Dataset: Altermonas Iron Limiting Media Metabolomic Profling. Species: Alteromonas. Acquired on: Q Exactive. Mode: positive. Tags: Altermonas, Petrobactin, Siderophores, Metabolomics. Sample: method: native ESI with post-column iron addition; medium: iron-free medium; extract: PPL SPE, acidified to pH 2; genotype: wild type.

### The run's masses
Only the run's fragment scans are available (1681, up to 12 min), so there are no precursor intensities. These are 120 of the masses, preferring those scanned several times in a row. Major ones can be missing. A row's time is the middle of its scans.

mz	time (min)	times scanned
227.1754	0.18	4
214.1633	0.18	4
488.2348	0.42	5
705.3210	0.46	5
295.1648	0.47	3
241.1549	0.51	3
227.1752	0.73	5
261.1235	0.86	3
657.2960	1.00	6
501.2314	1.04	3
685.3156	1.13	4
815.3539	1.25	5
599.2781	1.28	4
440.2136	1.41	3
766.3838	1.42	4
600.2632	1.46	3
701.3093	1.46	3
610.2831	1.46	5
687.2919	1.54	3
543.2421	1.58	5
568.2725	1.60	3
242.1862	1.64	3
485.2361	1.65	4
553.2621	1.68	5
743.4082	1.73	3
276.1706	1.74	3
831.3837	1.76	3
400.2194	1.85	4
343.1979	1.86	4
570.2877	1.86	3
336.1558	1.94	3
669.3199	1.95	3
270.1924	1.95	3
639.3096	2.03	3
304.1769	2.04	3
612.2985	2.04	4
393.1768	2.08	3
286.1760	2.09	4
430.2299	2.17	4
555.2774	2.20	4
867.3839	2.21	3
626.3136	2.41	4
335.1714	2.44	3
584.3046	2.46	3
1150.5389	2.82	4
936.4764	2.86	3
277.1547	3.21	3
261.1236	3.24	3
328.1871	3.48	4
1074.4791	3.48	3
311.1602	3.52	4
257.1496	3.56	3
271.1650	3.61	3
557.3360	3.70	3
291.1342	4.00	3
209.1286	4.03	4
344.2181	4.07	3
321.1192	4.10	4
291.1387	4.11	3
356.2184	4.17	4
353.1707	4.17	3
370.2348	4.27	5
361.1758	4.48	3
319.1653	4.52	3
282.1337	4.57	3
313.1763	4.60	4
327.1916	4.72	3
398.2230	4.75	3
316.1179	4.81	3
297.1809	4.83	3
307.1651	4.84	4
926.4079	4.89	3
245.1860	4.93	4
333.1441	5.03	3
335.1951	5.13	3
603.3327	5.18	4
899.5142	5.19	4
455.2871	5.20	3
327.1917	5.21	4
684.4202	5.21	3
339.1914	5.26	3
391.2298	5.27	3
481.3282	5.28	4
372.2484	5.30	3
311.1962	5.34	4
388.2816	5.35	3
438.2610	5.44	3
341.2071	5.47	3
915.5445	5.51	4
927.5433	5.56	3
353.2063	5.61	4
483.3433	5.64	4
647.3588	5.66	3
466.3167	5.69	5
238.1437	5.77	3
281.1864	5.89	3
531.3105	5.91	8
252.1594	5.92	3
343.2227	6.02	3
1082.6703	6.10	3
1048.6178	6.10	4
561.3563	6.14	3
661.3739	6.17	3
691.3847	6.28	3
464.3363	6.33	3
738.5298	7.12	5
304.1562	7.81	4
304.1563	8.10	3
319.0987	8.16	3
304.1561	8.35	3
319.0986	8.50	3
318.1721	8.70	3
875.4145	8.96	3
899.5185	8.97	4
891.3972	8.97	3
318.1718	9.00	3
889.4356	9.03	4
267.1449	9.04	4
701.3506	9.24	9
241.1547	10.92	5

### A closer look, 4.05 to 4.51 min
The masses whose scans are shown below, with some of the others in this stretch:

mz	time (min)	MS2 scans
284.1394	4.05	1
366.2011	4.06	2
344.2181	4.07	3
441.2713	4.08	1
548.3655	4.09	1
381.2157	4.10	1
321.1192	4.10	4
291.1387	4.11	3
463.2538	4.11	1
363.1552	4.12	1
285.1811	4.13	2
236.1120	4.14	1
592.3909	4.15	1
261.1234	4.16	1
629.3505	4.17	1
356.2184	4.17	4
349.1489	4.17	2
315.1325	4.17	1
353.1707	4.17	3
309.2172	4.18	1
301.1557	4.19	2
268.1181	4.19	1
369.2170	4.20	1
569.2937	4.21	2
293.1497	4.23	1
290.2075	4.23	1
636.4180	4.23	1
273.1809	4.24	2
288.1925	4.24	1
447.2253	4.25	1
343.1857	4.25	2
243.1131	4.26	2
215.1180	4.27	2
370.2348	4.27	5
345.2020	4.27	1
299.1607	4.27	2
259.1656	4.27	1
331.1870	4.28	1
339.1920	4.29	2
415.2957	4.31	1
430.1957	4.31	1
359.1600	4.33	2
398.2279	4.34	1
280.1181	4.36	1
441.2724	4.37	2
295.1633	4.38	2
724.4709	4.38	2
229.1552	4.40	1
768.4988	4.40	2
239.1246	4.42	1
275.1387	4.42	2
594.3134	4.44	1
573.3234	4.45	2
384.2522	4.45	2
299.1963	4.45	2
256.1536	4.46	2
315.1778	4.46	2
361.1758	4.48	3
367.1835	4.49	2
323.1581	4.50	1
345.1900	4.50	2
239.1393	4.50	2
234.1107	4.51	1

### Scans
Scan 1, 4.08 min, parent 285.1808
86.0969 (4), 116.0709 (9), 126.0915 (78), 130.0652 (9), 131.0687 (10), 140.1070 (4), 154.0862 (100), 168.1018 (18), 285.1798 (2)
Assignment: The ion is C14H25N2O4+.
Fragment ions: 116.0709 = C5H10NO2+ | 126.0915 = C7H12NO+ | 130.0652 = C9H8N+ | 154.0862 = C8H12NO2+ | 168.1018 = C9H14NO2+ | 285.1798 = C14H25N2O4+ (precursor)

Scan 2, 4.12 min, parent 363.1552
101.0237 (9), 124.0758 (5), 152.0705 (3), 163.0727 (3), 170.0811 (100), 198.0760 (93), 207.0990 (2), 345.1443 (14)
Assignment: C18H23N2O6+; most likely C18H22N2O6 as [M+H]+. No structure assigned.
Ranked candidates for C18H22N2O6 [M+H]+: 19% O=C(O)CCC(=O)N1CCCC1C(=O)NC(Cc1ccccc1)C(=O)O (in silico) | 81% none of these
Fragment ions: 101.0237 = C4H5O3+ | 124.0758 = C7H10NO+ | 170.0811 = C8H12NO3+ | 198.0760 = C9H12NO4+ | 345.1443 = C18H21N2O5+ (loss of H2O)

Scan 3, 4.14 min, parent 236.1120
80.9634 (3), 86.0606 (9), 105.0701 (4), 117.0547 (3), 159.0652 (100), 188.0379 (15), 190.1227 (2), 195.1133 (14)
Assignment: Tentatively triacetin, CC(=O)OCC(COC(C)=O)OC(C)=O (C9H14O6, [M+NH4]+). The call may need more than this one scan.
Ranked candidates for C9H14O6 [M+NH4]+: 54% triacetin, CC(=O)OCC(COC(C)=O)OC(C)=O | 46% none of these
Fragment ions: 105.0701 = C8H9+ | 159.0652 = C7H11O4+ (loss of C2H7NO2)

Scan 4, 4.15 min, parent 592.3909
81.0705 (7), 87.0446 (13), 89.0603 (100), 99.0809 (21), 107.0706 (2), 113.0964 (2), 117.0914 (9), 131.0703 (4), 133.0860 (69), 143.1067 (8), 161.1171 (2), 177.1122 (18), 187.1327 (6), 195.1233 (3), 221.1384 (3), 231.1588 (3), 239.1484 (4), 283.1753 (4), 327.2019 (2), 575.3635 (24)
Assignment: Level 3: related to the [M+NH4]+ ion of dodecaethylene glycol, OCCOCCOCCOCCOCCOCCOCCOCCOCCOCCOCCOCCO, with +C2H4 (+28.0313 Da). That gives C26H54O13 ([M+NH4]+). The scaffold is a hypothesis.
Fragment ions: 87.0446 = C4H7O2+ | 89.0603 = C4H9O2+ | 117.0914 = C6H13O2+ | 131.0703 = C6H11O3+ | 133.0860 = C6H13O3+ | 161.1171 = C8H17O3+ | 177.1122 = C8H17O4+ | 221.1384 = C10H21O5+ | 575.3635 = C26H55O13+ (loss of NH3)

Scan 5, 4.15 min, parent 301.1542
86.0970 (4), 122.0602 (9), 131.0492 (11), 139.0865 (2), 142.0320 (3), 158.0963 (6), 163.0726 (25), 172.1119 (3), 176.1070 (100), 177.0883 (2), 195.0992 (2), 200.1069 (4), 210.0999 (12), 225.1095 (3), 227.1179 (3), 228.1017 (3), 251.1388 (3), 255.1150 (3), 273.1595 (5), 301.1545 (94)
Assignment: Ion formula probably C17H21N2O3+.
Fragment ions: 86.0970 = C5H12N+ | 122.0602 = C7H8NO+ | 131.0492 = C9H7O+ | 158.0963 = C11H12N+ | 176.1070 = C11H14NO+ | 200.1069 = C13H14NO+ | 210.0999 = C10H14N2O3+• | 273.1595 = C16H21N2O2+ (loss of CO) | 301.1545 = C17H21N2O3+ (precursor)

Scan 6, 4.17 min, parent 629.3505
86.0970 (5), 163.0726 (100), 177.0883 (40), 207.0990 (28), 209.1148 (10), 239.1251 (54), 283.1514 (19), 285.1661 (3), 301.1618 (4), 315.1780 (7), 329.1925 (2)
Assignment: No formula scored well. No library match.

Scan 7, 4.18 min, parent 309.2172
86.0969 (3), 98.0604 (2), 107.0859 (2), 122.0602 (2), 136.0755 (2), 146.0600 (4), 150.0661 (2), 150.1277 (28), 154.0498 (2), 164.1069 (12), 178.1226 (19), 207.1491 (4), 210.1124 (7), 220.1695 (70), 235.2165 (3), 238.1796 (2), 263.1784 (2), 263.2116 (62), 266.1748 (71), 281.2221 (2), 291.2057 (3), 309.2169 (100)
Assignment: C17H29N2O3+; most likely C17H28N2O3 as [M+H]+. No structure assigned. Likely class: Carboxylic acids and derivatives.
Fragment ions: 146.0600 = C9H8NO+ | 150.1277 = C10H16N+ | 164.1069 = C10H14NO+ | 178.1226 = C11H16NO+ | 207.1491 = C12H19N2O+ | 210.1124 = C11H16NO3+ (loss of C6H13N) | 220.1695 = C14H22NO+ (loss of C3H7NO2) | 263.2116 = C16H27N2O+ (loss of CH2O2) | 266.1748 = C15H24NO3+ (loss of C2H5N) | 291.2057 = C17H27N2O2+ (loss of H2O) | 309.2169 = C17H29N2O3+ (precursor)

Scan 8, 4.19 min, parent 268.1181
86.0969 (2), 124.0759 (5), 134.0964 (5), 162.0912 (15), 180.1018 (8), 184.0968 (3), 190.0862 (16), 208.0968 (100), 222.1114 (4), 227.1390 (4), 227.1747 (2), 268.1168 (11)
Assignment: Ion formula probably C13H18NO5+.
Fragment ions: 124.0759 = C7H10NO+ | 134.0964 = C9H12N+ | 162.0912 = C10H12NO+ | 180.1018 = C10H14NO2+ (loss of C3H4O3) | 190.0862 = C11H12NO2+ (loss of C2H6O3) | 208.0968 = C11H14NO3+ (loss of C2H4O2) | 222.1114 = C12H16NO3+ (loss of CH2O2) | 268.1168 = C13H18NO5+ (precursor)

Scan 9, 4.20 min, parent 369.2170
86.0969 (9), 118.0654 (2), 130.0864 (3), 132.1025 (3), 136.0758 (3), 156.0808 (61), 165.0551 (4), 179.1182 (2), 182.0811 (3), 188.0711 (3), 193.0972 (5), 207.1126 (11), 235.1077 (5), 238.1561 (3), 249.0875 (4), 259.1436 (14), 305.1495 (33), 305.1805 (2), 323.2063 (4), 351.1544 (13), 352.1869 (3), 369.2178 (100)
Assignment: Low-mass fragments fit 156.0808 C11H10N+, 130.0864 C6H12NO2+, 86.0969 C5H12N+. No formula scored well. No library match.

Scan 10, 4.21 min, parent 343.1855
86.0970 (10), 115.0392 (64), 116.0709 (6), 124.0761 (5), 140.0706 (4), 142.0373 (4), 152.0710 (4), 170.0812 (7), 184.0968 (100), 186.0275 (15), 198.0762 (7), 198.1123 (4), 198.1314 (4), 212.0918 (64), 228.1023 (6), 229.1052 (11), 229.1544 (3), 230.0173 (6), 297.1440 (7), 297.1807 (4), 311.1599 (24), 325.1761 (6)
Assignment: C16H27N2O6+; most likely C16H26N2O6 as [M+H]+. No structure assigned.
Fragment ions: 86.0970 = C5H12N+ | 115.0392 = C5H7O3+ | 116.0709 = C5H10NO2+ | 124.0761 = C7H10NO+ | 140.0706 = C7H10NO2+ | 152.0710 = C8H10NO2+ | 170.0812 = C8H12NO3+ | 184.0968 = C9H14NO3+ | 186.0275 = C6H6N2O5+• | 198.0762 = C9H12NO4+ | 198.1123 = C10H16NO3+ | 212.0918 = C10H14NO4+ | 228.1023 = C14H14NO2+ | 297.1440 = C14H21N2O5+ (loss of C2H6O) | 297.1807 = C15H25N2O4+ (loss of CH2O2) | 311.1599 = C15H23N2O5+ (loss of CH4O) | 325.1761 = C16H25N2O5+ (loss of H2O)

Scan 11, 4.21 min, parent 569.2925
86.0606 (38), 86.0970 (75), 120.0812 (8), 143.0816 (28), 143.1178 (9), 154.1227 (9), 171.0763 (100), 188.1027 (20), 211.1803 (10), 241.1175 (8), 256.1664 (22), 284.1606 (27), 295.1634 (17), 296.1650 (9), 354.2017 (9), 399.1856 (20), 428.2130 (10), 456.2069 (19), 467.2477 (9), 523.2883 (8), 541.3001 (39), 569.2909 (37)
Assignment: C25H41N6O9+; most likely C25H40N6O9 as [M+H]+. No structure assigned.
Fragment ions: 86.0606 = C4H8NO+ | 86.0970 = C5H12N+ | 120.0812 = C8H10N+ | 143.0816 = C6H11N2O2+ | 143.1178 = C7H15N2O+ | 154.1227 = C9H16NO+ | 171.0763 = C7H11N2O3+ | 188.1027 = C7H14N3O3+ | 211.1803 = C12H23N2O+ | 241.1175 = C11H17N2O4+ | 256.1664 = C12H22N3O3+ | 284.1606 = C13H22N3O4+ | 296.1650 = C19H22NO2+ | 354.2017 = C17H28N3O5+ | 428.2130 = C18H30N5O7+ | 456.2069 = C19H30N5O8+ | 523.2883 = C24H39N6O7+ (loss of CH2O2) | 541.3001 = C24H41N6O8+ (loss of CO) | 569.2909 = C25H41N6O9+ (precursor)

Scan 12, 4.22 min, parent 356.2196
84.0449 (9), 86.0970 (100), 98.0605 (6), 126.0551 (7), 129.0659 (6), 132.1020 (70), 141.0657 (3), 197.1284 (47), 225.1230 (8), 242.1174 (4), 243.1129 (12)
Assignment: The ion is C17H30N3O5+.
Fragment ions: 84.0449 = C4H6NO+ | 86.0970 = C5H12N+ | 98.0605 = C5H8NO+ | 126.0551 = C6H8NO2+ | 129.0659 = C5H9N2O2+ | 132.1020 = C6H14NO2+ | 197.1284 = C10H17N2O2+ | 225.1230 = C11H17N2O3+ | 243.1129 = C14H15N2O2+

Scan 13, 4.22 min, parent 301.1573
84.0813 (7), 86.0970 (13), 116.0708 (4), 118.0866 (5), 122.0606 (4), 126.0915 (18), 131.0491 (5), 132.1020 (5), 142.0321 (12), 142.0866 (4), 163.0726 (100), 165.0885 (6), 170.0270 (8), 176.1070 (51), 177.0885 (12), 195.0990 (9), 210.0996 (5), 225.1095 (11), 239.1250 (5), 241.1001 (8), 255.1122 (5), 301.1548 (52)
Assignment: Ion formula probably C17H21N2O3+. Some main peaks are unassigned, so the spectrum may be mixed.

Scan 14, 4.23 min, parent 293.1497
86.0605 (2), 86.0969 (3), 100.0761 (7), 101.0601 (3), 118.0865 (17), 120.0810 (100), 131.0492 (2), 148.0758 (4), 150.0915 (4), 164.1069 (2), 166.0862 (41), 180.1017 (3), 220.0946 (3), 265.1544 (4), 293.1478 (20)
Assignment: C15H21N2O4+; most likely C15H20N2O4 as [M+H]+. No structure assigned. Likely class: Carboxylic acids and derivatives.
Ranked candidates for C15H20N2O4 [M+H]+: 13% CC(C)C(NC=O)C(=O)NC(Cc1ccccc1)C(=O)O (in silico) | 3% CC(C)C(NC=O)C(=O)OC(=O)C(N)Cc1ccccc1 (in silico) | 84% none of these
Fragment ions: 100.0761 = C5H10NO+ | 118.0865 = C5H12NO2+ | 120.0810 = C8H10N+ | 148.0758 = C9H10NO+ | 166.0862 = C9H12NO2+ | 293.1478 = C15H21N2O4+ (precursor)

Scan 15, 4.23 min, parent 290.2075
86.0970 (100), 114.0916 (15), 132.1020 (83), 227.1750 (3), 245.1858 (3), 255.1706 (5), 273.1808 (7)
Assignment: C13H28N3O4+; most likely C13H24N2O4 as [M+NH4]+. No structure assigned.
Fragment ions: 86.0970 = C5H12N+ | 114.0916 = C6H12NO+ | 132.1020 = C6H14NO2+ | 255.1706 = C13H23N2O3+ (loss of H2O + NH3) | 273.1808 = C13H25N2O4+ (loss of NH3)

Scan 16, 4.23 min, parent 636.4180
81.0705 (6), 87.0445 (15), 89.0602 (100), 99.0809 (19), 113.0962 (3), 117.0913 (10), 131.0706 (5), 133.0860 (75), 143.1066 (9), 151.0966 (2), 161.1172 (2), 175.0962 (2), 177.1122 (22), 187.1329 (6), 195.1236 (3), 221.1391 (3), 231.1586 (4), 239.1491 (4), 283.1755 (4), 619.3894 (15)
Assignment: C28H62NO14+; most likely C28H58O14 as [M+NH4]+. No structure assigned.
Fragment ions: 81.0705 = C6H9+ | 87.0445 = C4H7O2+ | 89.0602 = C4H9O2+ | 99.0809 = C6H11O+ | 117.0913 = C6H13O2+ | 131.0706 = C6H11O3+ | 133.0860 = C6H13O3+ | 143.1066 = C8H15O2+ | 177.1122 = C8H17O4+ | 187.1329 = C10H19O3+ | 231.1586 = C12H23O4+ | 619.3894 = C28H59O14+ (loss of NH3)

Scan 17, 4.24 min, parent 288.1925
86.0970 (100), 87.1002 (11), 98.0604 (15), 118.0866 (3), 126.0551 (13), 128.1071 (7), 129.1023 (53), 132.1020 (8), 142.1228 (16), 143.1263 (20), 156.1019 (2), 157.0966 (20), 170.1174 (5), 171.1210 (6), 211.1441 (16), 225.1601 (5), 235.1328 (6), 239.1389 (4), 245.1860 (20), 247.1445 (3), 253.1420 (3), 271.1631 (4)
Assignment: C13H26N3O4+; most likely C13H25N3O4 as [M+H]+. No structure assigned.
Ranked candidates for C13H25N3O4 [M+H]+: 9% CCC(C)C(NC(=O)C(CC(C)C)NC(N)=O)C(=O)O | 4% CCC(C)C(NC(N)=O)C(=O)NC(CC(C)C)C(=O)O | 87% none of these
Fragment ions: 86.0970 = C5H12N+ | 98.0604 = C5H8NO+ | 126.0551 = C6H8NO2+ | 128.1071 = C7H14NO+ | 129.1023 = C6H13N2O+ | 132.1020 = C6H14NO2+ | 142.1228 = C8H16NO+ | 157.0966 = C7H13N2O2+ | 170.1174 = C9H16NO2+ | 211.1441 = C11H19N2O2+ (loss of C2H7NO2) | 225.1601 = C12H21N2O2+ (loss of CH5NO2) | 239.1389 = C12H19N2O3+ | 245.1860 = C12H25N2O3+ (loss of HNCO)

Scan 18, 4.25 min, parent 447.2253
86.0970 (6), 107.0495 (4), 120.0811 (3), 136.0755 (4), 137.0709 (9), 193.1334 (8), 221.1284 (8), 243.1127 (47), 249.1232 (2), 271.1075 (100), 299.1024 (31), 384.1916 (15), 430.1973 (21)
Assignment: The ion is C22H31N4O6+. Likely class: Carboxylic acids and derivatives.
Fragment ions: 86.0970 = C5H12N+ | 107.0495 = C7H7O+ | 136.0755 = C8H10NO+ | 137.0709 = C7H9N2O+ | 193.1334 = C11H17N2O+ | 221.1284 = C12H17N2O2+ | 243.1127 = C14H15N2O2+ | 271.1075 = C15H15N2O3+ | 299.1024 = C16H15N2O4+ | 384.1916 = C21H26N3O4+ (loss of CH5NO2) | 430.1973 = C22H28N3O6+ (loss of NH3)

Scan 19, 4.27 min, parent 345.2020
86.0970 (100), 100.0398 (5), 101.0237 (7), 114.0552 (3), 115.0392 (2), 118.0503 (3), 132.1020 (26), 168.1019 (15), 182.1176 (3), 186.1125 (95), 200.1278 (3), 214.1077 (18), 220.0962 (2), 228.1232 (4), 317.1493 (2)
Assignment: C16H29N2O6+; most likely C16H28N2O6 as [M+H]+. No structure assigned. Likely class: Carboxylic acids and derivatives.
Fragment ions: 86.0970 = C5H12N+ | 100.0398 = C4H6NO2+ | 101.0237 = C4H5O3+ | 132.1020 = C6H14NO2+ | 168.1019 = C9H14NO2+ | 186.1125 = C9H16NO3+ | 214.1077 = C10H16NO4+ | 228.1232 = C11H18NO4+

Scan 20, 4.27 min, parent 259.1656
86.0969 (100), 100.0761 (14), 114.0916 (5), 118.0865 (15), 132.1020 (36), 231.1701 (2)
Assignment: C12H23N2O4+; most likely C12H22N2O4 as [M+H]+. No structure assigned. Likely class: Carboxylic acids and derivatives.
Fragment ions: 86.0969 = C5H12N+ | 100.0761 = C5H10NO+ | 114.0916 = C6H12NO+ | 118.0865 = C5H12NO2+ | 132.1020 = C6H14NO2+

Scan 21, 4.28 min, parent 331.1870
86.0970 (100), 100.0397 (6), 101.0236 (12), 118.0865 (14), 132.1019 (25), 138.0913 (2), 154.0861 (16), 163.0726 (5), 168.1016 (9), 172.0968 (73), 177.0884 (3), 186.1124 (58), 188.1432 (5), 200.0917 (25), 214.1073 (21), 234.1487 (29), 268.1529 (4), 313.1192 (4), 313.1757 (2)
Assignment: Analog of 2-(3-carboxypropanoylamino)-3-methylpentanoic acid (CCC(C)C(NC(=O)CCC(=O)O)C(=O)O); mass difference +99.0684, +C5H9NO. So [M+H]+ of C15H26N2O6. The scaffold is a hypothesis.
Fragment ions: 86.0970 = C5H12N+ | 100.0397 = C4H6NO2+ | 101.0236 = C4H5O3+ | 132.1019 = C6H14NO2+ | 154.0861 = C8H12NO2+ | 168.1016 = C9H14NO2+ | 172.0968 = C8H14NO3+ | 186.1124 = C9H16NO3+ | 200.0917 = C9H14NO4+ | 214.1073 = C10H16NO4+ | 313.1757 = C15H25N2O5+ (loss of H2O)

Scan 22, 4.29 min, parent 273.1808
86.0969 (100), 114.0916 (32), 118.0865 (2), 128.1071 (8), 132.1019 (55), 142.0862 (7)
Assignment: Comes out with scan 15, and together they fit one molecule, C13H24N2O4, as [M+NH4]+ there and [M+H]+ here. So this ion is probably C13H25N2O4+.
Fragment ions: 86.0969 = C5H12N+ | 114.0916 = C6H12NO+ | 128.1071 = C7H14NO+ | 132.1019 = C6H14NO2+ | 142.0862 = C7H12NO2+

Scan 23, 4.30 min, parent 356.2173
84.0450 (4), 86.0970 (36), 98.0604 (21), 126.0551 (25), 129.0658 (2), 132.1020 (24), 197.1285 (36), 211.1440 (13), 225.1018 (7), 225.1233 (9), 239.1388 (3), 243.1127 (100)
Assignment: The ion is C17H30N3O5+. A better scan would help confirm this.
Fragment ions: 86.0970 = C5H12N+ | 98.0604 = C5H8NO+ | 126.0551 = C6H8NO2+ | 132.1020 = C6H14NO2+ | 197.1285 = C10H17N2O2+ | 211.1440 = C11H19N2O2+ | 225.1018 = C14H13N2O+ | 225.1233 = C11H17N2O3+ | 243.1127 = C14H15N2O2+

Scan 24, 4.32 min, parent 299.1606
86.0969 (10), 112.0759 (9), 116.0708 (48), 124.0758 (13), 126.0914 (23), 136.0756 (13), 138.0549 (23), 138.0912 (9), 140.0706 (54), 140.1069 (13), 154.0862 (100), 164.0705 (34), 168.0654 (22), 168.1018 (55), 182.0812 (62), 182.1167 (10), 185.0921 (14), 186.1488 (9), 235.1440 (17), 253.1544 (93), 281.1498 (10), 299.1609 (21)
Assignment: C14H23N2O5+; most likely C14H22N2O5 as [M+H]+. No structure assigned.
Fragment ions: 86.0969 = C5H12N+ | 112.0759 = C6H10NO+ | 116.0708 = C5H10NO2+ | 124.0758 = C7H10NO+ | 126.0914 = C7H12NO+ | 136.0756 = C8H10NO+ | 138.0549 = C7H8NO2+ | 138.0912 = C8H12NO+ | 140.0706 = C7H10NO2+ | 140.1069 = C8H14NO+ | 154.0862 = C8H12NO2+ | 164.0705 = C9H10NO2+ | 168.0654 = C8H10NO3+ | 168.1018 = C9H14NO2+ | 182.0812 = C9H12NO3+ | 182.1167 = C10H16NO2+ | 185.0921 = C8H13N2O3+ | 186.1488 = C10H20NO2+ | 235.1440 = C13H19N2O2+ (loss of CH2O2 + H2O) | 253.1544 = C13H21N2O3+ (loss of CH2O2) | 281.1498 = C14H21N2O4+ (loss of H2O) | 299.1609 = C14H23N2O5+ (precursor)

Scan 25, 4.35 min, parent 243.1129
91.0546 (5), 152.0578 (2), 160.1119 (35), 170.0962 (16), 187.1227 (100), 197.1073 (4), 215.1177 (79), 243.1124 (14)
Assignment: The ion is C14H15N2O2+.
Fragment ions: 91.0546 = C7H7+ | 160.1119 = C11H14N+ (loss of C3HNO2) | 170.0962 = C12H12N+ (loss of C2H3NO2) | 187.1227 = C12H15N2+ (loss of C2O2) | 197.1073 = C13H13N2+ (loss of CH2O2) | 215.1177 = C13H15N2O+ (loss of CO) | 243.1124 = C14H15N2O2+ (precursor)

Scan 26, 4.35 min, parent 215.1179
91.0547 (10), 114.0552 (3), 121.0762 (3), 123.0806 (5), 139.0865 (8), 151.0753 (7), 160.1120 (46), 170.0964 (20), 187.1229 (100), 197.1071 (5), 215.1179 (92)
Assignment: The ion is C13H15N2O+.
Fragment ions: 91.0547 = C7H7+ | 123.0806 = C8H11O+ (loss of C5H4N2) | 139.0865 = C7H11N2O+ (loss of C6H4) | 160.1120 = C11H14N+ (loss of C2HNO) | 170.0964 = C12H12N+ (loss of CH3NO) | 187.1229 = C12H15N2+ (loss of CO) | 197.1071 = C13H13N2+ (loss of H2O) | 215.1179 = C13H15N2O+ (precursor)

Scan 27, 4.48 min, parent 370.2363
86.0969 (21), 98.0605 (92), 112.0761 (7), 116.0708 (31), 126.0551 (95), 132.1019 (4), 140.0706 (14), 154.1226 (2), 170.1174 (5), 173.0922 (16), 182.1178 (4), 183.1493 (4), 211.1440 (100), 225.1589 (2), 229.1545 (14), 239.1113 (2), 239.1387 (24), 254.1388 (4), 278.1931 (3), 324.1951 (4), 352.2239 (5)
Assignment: C18H32N3O5+; most likely C18H31N3O5 as [M+H]+. No structure assigned.
Ranked candidates for C18H31N3O5 [M+H]+: 6% CCC(C)C(NC(=O)C1CCCN1C=O)C(=O)NC(CC(C)C)C(=O)O (in silico) | 6% CCC(C)C(NC(=O)C(NC(=O)C1CCCN1C=O)C(C)CC)C(=O)O (in silico) | 88% none of these
Fragment ions: 86.0969 = C5H12N+ | 98.0605 = C5H8NO+ | 112.0761 = C6H10NO+ | 116.0708 = C5H10NO2+ | 126.0551 = C6H8NO2+ | 132.1019 = C6H14NO2+ | 140.0706 = C7H10NO2+ | 170.1174 = C9H16NO2+ | 173.0922 = C7H13N2O3+ | 211.1440 = C11H19N2O2+ | 229.1545 = C11H21N2O3+ | 239.1387 = C12H19N2O3+ | 352.2239 = C18H30N3O4+ (loss of H2O)

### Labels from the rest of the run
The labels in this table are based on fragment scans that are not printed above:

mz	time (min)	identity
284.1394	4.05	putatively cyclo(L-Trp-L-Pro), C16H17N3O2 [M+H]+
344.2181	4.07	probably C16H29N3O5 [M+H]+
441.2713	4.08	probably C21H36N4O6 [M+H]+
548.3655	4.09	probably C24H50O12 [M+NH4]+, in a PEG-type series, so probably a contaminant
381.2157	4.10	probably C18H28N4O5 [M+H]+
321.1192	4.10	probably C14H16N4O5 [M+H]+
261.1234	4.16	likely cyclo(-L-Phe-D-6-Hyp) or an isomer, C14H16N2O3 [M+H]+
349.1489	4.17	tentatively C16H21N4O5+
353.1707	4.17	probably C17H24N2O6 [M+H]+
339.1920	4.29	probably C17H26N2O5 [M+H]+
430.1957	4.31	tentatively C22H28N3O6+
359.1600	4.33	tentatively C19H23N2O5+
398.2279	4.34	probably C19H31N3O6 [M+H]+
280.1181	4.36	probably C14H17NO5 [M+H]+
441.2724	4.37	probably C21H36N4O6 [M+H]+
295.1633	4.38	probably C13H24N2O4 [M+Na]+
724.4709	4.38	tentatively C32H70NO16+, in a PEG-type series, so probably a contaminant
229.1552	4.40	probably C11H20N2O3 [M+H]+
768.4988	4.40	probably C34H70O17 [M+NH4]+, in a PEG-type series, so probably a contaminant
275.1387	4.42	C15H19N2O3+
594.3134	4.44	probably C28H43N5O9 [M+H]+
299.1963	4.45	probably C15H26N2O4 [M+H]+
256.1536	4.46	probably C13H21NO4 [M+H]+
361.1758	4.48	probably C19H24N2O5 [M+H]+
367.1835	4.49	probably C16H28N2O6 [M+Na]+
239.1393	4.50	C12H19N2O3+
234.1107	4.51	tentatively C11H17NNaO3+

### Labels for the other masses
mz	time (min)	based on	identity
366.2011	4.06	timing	probably [M+Na]+ of the molecule that gives 344.2181 (C16H29N3O5)
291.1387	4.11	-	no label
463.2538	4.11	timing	probably [M+Na]+ of the molecule that gives 441.2713 (C21H36N4O6)
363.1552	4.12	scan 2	probably C18H22N2O6 [M+H]+
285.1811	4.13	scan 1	C14H25N2O4+
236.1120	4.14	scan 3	tentatively triacetin, C9H14O6 [M+NH4]+
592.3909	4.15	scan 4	probably C26H54O13 [M+NH4]+, in a PEG-type series, so probably a contaminant
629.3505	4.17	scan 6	no label
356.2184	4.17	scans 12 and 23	C17H30N3O5+
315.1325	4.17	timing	probably [M+Na]+ of the molecule that gives 293.1497 (C15H20N2O4)
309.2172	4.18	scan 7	probably C17H28N2O3 [M+H]+
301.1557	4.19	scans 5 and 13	tentatively C17H21N2O3+
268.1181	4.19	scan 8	tentatively C13H18NO5+
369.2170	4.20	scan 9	no label
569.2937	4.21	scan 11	probably C25H40N6O9 [M+H]+
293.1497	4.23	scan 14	probably C15H20N2O4 [M+H]+
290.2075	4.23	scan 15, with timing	probably [M+NH4]+ of the molecule that gives 273.1809 (C13H24N2O4)
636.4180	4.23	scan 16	probably C28H58O14 [M+NH4]+, in a PEG-type series, so probably a contaminant
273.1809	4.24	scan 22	probably C13H24N2O4 [M+H]+
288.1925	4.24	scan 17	probably C13H25N3O4 [M+H]+
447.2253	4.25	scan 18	C22H31N4O6+
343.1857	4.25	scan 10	probably C16H26N2O6 [M+H]+
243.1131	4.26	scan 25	C14H15N2O2+
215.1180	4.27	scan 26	C13H15N2O+
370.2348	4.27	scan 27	probably C18H31N3O5 [M+H]+
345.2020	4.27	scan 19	probably C16H28N2O6 [M+H]+
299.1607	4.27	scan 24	probably C14H22N2O5 [M+H]+
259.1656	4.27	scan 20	probably C12H22N2O4 [M+H]+
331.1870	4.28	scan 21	probably C15H26N2O6 [M+H]+
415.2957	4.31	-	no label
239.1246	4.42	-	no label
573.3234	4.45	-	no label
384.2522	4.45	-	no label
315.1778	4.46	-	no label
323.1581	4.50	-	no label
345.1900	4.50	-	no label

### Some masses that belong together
- At 4.07 min, 2 masses probably come from one molecule, C16H29N3O5: 344.2181 [M+H]+ and 366.2011 [M+Na]+.
- At 4.08 min, 2 masses probably come from one molecule, C21H36N4O6: 441.2713 [M+H]+ and 463.2538 [M+Na]+.
- At 4.23 min, 2 masses probably come from one molecule, C15H20N2O4: 293.1497 [M+H]+ and 315.1325 [M+Na]+.
- At 4.24 min, 2 masses probably come from one molecule, C13H24N2O4: 273.1809 [M+H]+ and 290.2075 [M+NH4]+.